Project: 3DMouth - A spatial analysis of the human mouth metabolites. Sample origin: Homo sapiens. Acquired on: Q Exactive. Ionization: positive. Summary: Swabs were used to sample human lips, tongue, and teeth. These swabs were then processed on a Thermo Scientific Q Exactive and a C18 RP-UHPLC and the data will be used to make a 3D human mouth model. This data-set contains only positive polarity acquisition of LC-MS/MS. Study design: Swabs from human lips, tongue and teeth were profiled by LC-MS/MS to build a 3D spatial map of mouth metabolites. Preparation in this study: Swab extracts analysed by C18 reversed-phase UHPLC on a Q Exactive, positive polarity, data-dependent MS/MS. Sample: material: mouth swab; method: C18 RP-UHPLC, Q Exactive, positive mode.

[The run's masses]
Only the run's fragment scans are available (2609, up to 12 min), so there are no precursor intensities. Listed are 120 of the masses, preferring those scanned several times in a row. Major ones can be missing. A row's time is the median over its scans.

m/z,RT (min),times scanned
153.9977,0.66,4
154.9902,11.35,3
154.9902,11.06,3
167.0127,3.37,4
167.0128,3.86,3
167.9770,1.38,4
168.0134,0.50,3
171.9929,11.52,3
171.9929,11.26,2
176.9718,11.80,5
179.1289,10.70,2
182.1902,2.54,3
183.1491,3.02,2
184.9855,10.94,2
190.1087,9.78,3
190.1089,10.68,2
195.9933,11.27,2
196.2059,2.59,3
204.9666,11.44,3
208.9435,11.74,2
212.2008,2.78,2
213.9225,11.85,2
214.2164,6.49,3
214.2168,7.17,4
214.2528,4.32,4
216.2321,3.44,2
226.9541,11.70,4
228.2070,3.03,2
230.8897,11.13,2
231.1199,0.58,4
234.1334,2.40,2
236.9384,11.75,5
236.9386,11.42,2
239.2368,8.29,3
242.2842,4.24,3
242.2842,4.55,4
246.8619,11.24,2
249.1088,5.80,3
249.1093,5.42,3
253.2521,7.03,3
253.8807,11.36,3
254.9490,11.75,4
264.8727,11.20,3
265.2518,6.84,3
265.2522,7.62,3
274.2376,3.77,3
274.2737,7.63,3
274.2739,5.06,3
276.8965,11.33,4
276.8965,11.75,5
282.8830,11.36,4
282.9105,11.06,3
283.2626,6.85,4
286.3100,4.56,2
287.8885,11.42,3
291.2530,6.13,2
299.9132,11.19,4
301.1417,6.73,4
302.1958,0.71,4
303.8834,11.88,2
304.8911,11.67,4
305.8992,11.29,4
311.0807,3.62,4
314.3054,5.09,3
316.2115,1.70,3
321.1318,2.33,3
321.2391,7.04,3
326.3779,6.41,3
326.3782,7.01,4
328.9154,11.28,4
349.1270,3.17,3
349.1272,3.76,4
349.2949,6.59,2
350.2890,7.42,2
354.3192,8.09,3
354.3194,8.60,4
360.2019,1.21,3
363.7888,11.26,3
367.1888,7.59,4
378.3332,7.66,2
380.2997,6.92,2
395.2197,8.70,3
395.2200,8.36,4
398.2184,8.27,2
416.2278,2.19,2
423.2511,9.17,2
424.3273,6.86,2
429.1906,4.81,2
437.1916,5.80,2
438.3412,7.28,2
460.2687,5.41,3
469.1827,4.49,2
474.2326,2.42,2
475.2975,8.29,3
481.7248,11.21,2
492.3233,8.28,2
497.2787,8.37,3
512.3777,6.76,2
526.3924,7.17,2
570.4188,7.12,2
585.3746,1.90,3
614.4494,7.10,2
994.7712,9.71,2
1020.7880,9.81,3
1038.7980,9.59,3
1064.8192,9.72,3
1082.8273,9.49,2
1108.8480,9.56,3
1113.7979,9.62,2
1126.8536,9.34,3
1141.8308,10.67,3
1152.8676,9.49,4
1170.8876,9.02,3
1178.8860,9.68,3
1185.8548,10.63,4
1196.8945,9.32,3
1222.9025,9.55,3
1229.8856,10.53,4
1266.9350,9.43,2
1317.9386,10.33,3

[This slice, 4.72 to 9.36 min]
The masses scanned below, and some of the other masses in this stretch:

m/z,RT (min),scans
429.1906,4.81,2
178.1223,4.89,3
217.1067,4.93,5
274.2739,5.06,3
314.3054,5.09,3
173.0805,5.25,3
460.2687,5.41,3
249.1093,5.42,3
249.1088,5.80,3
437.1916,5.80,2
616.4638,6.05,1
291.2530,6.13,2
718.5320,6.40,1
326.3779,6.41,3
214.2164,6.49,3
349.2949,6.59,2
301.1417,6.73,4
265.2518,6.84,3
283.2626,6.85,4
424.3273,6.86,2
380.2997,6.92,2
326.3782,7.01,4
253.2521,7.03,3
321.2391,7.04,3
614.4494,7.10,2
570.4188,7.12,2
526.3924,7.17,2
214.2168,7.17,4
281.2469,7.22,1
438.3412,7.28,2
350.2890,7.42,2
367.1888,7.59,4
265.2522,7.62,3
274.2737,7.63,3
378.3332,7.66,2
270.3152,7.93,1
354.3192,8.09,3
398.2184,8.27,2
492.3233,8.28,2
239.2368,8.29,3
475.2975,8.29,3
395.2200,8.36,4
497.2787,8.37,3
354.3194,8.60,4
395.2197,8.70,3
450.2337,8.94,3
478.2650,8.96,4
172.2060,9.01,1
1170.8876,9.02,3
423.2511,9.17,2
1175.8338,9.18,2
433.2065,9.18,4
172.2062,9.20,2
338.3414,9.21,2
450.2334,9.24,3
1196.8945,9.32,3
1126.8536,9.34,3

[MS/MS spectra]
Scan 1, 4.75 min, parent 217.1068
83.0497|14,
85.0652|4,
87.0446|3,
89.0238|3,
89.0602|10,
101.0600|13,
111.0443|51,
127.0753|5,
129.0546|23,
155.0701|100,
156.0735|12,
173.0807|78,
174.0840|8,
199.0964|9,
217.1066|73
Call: Tentative composition C9H14N4NaO+. The call may need more than this one scan.

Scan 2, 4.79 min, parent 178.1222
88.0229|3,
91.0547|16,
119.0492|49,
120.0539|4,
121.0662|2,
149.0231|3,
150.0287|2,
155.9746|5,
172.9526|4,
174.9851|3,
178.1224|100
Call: Precursor loses C3H9N to 119.0492. Small ions: 91.0547 C7H7+.

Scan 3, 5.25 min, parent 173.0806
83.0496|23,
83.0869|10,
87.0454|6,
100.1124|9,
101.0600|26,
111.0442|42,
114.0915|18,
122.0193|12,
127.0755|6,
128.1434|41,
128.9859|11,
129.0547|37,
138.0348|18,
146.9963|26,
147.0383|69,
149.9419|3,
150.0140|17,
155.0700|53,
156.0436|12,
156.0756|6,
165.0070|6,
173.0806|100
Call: Precursor loses H2O to 155.0700. Small ions: 111.0442 C6H7O2+, 101.0600 C5H9O2+, 83.0496 C5H7O+.

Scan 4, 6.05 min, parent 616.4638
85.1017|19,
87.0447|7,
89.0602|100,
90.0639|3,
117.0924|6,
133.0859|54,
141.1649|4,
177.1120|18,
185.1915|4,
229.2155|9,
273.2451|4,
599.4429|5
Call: Likely formula C30H62O11 ([M+NH4]+, ion C30H66NO11+). (p = 0.97). Likely class: Organooxygen compounds.
Structure candidates for C30H62O11 [M+NH4]+, most likely first:
CCCCCCCCCCOCCOCCOCCOCCOCCOCCOCCOCCOCCOCCO, p=46%
none of these, p=54%
Annotated peaks:
85.1017: C6H13+
87.0447: C4H7O2+
89.0602: C4H9O2+
117.0924: C6H13O2+
133.0859: C6H13O3+

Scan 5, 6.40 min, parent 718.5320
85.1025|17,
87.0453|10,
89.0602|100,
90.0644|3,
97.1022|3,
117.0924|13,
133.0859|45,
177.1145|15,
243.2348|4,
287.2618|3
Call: Likely formula C35H72O13 ([M+NH4]+, ion C35H76NO13+). (p = 0.96).
Structure candidates for C35H72O13 [M+NH4]+, most likely first:
CCCCCCCCCCCOCCOCCOCCOCCOCCOCCOCCOCCOCCOCCOCCOCCO, p=48%
none of these, p=52%
Annotated peaks:
85.1025: C6H13+
87.0453: C4H7O2+
89.0602: C4H9O2+
117.0924: C6H13O2+
133.0859: C6H13O3+

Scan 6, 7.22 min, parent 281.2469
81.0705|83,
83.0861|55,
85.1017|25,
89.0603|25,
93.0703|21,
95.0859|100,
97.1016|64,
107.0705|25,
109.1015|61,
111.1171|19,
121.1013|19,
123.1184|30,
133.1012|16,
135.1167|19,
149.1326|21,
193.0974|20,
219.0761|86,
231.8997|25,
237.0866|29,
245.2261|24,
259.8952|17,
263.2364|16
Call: Precursor loses H2O to 263.2364, 2 H2O to 245.2261. Small ions: 121.1013 C9H13+, 111.1171 C8H15+, 109.1015 C8H13+, 97.1016 C7H13+, 95.0859 C7H11+, 93.0703 C7H9+, 89.0603 C4H9O2+, 85.1017 C6H13+, 83.0861 C6H11+, 81.0705 C6H9+.

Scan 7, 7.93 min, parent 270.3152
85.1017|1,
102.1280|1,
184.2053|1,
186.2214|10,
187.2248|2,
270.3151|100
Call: Small ions: 102.1280 C6H16N+, 85.1017 C6H13+.

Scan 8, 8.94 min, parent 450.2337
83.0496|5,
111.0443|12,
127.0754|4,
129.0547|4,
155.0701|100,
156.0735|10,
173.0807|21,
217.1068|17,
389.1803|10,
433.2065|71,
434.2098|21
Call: Likely formula C10H16O5 ([2M+NH4]+, ion C20H36NO10+). Another ion of the same compound would help confirm this. (p = 0.71).
Annotated peaks:
83.0496: C5H7O+
111.0443: C6H7O2+
155.0701: C8H11O3+
173.0807: C8H13O4+

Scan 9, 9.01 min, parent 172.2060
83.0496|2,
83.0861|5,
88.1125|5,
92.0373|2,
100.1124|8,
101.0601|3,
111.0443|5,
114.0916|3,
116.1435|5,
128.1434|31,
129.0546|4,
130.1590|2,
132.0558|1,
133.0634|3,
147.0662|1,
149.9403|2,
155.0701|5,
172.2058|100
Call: Likely formula C11H25N ([M+H]+, ion C11H26N+). (p = 0.83).
Annotated peaks:
83.0861: C6H11+
88.1125: C5H14N+ (C6H12 lost)
100.1124: C6H14N+ (C5H12 lost)
116.1435: C7H18N+ (C4H8 lost)
128.1434: C8H18N+ (C3H8 lost)
130.1590: C8H20N+ (C3H6 lost)
172.2058: C11H26N+ precursor

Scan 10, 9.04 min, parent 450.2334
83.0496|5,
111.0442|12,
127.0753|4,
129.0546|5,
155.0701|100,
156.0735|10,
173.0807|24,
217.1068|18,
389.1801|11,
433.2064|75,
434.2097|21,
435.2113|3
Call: Precursor loses NH3 to 433.2064. Small ions: 111.0442 C6H7O2+.

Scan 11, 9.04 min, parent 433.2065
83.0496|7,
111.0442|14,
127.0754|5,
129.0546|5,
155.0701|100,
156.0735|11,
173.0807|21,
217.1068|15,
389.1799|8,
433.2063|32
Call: Small ions: 111.0442 C6H7O2+, 83.0496 C5H7O+.

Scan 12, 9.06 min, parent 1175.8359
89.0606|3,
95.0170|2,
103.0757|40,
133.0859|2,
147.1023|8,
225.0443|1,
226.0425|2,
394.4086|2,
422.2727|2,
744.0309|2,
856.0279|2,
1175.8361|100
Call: Small ions: 147.1023 C7H15O3+, 103.0757 C5H11O2+, 89.0606 C4H9O2+.

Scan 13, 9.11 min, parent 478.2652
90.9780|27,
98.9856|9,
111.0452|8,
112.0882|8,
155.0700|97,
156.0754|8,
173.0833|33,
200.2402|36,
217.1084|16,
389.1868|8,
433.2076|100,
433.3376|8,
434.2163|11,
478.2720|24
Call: Precursor loses C2H7N to 433.2076. Small ions: 173.0833 C9H9N4+.

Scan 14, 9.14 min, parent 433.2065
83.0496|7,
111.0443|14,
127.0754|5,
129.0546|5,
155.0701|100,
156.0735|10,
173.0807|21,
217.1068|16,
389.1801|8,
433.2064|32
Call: Small ions: 111.0443 C6H7O2+, 83.0496 C5H7O+.

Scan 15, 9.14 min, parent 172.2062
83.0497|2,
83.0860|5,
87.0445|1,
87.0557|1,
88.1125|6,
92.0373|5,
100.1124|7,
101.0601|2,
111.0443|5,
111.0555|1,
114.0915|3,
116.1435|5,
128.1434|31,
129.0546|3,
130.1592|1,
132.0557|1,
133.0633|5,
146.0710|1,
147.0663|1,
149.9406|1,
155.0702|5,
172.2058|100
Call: Likely formula C11H25N ([M+H]+, ion C11H26N+). (p = 0.82).
Annotated peaks:
83.0860: C6H11+
88.1125: C5H14N+ (C6H12 lost)
100.1124: C6H14N+ (C5H12 lost)
116.1435: C7H18N+ (C4H8 lost)
128.1434: C8H18N+ (C3H8 lost)
130.1592: C8H20N+ (C3H6 lost)
172.2058: C11H26N+ precursor

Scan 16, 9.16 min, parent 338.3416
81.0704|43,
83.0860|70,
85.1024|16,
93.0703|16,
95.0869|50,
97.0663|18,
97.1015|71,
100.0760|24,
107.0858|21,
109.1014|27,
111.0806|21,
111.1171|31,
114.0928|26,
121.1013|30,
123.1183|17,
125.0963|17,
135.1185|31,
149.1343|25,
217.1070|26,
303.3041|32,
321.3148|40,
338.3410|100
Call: Precursor loses NH3 to 321.3148, H2O + NH3 to 303.3041. Small ions: 125.0963 C8H13O+, 111.1171 C8H15+, 111.0806 C7H11O+, 109.1014 C8H13+, 107.0858 C8H11+, 100.0760 C5H10NO+, 97.1015 C7H13+, 93.0703 C7H9+, 83.0860 C6H11+, 81.0704 C6H9+.

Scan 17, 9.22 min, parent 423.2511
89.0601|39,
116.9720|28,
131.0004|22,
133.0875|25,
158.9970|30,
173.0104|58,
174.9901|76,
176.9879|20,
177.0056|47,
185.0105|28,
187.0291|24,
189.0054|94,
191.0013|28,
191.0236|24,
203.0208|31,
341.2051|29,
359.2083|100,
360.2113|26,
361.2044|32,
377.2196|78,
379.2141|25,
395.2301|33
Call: Small ions: 89.0601 C4H9O2+.

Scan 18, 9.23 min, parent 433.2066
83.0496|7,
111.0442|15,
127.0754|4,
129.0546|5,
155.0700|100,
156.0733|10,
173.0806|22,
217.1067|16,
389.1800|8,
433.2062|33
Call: Ion formula C20H33O10+; adduct and structure open. Another ion of the same compound would help confirm this.

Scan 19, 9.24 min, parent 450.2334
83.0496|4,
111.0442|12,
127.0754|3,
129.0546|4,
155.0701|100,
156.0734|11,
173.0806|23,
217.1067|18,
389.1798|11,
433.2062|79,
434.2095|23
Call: Tentative composition C20H36NO10+. Another ion of the same compound would help confirm this.

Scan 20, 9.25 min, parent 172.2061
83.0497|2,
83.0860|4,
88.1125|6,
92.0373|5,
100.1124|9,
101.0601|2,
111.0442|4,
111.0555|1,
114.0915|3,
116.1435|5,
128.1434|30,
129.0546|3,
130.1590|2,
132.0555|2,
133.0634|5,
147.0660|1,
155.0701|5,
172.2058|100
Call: Likely formula C11H25N ([M+H]+, ion C11H26N+). (p = 0.82).
Annotated peaks:
83.0860: C6H11+
88.1125: C5H14N+ (C6H12 lost)
100.1124: C6H14N+ (C5H12 lost)
116.1435: C7H18N+ (C4H8 lost)
128.1434: C8H18N+ (C3H8 lost)
130.1590: C8H20N+ (C3H6 lost)
172.2058: C11H26N+ precursor

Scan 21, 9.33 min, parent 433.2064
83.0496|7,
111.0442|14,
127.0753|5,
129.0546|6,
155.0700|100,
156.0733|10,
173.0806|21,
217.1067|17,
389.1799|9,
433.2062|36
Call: Small ions: 111.0442 C6H7O2+, 83.0496 C5H7O+.

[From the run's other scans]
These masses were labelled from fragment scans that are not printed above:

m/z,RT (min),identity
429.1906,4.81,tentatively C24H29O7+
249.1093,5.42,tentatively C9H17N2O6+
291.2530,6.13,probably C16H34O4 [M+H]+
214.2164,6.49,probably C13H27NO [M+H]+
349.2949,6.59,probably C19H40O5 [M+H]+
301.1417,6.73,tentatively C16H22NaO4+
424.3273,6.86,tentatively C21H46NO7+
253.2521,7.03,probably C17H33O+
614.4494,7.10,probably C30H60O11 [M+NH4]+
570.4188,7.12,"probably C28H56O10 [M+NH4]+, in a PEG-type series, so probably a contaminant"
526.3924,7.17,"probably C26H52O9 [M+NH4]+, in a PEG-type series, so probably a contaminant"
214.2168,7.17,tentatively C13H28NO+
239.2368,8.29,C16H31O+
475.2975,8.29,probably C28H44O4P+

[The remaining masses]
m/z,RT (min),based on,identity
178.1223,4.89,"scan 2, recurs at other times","unknown (perhaps background, or a peak's tail)"
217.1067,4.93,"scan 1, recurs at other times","tentatively C9H14N4NaO+ (perhaps background, or a peak's tail)"
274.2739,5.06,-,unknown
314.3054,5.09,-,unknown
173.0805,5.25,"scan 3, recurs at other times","unknown (perhaps background, or a peak's tail)"
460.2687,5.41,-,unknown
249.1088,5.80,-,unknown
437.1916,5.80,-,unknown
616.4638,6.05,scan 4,probably C30H62O11 [M+NH4]+
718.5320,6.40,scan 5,"probably C35H72O13 [M+NH4]+, in a PEG-type series, so probably a contaminant"
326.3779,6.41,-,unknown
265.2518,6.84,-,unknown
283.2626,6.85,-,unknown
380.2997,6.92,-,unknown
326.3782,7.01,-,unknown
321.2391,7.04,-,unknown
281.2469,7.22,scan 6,unknown
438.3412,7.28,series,"probably a PEG-type polymer or detergent, in a series 44.026 Da apart in neutral mass"
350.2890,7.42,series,"probably a PEG-type polymer or detergent, in a series 44.026 Da apart in neutral mass"
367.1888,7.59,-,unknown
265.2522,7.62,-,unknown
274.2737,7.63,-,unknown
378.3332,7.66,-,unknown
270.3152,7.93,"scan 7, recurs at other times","unknown (perhaps background, or a peak's tail)"
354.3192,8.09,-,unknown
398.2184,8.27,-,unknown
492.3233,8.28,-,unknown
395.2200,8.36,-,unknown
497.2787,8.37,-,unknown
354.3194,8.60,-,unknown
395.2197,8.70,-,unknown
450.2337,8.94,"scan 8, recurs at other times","probably C10H16O5 [2M+NH4]+ (perhaps background, or a peak's tail)"
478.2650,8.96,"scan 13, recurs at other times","unknown (perhaps background, or a peak's tail)"
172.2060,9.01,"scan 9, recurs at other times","probably C11H25N [M+H]+ (perhaps background, or a peak's tail)"
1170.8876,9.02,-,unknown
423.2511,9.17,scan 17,unknown
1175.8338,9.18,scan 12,unknown
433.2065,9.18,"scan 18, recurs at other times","probably C20H33O10+ (perhaps background, or a peak's tail)"
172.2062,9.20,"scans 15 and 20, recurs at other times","probably C11H25N [M+H]+ (perhaps background, or a peak's tail)"
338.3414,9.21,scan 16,unknown
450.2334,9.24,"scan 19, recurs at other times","tentatively C20H36NO10+ (perhaps background, or a peak's tail)"
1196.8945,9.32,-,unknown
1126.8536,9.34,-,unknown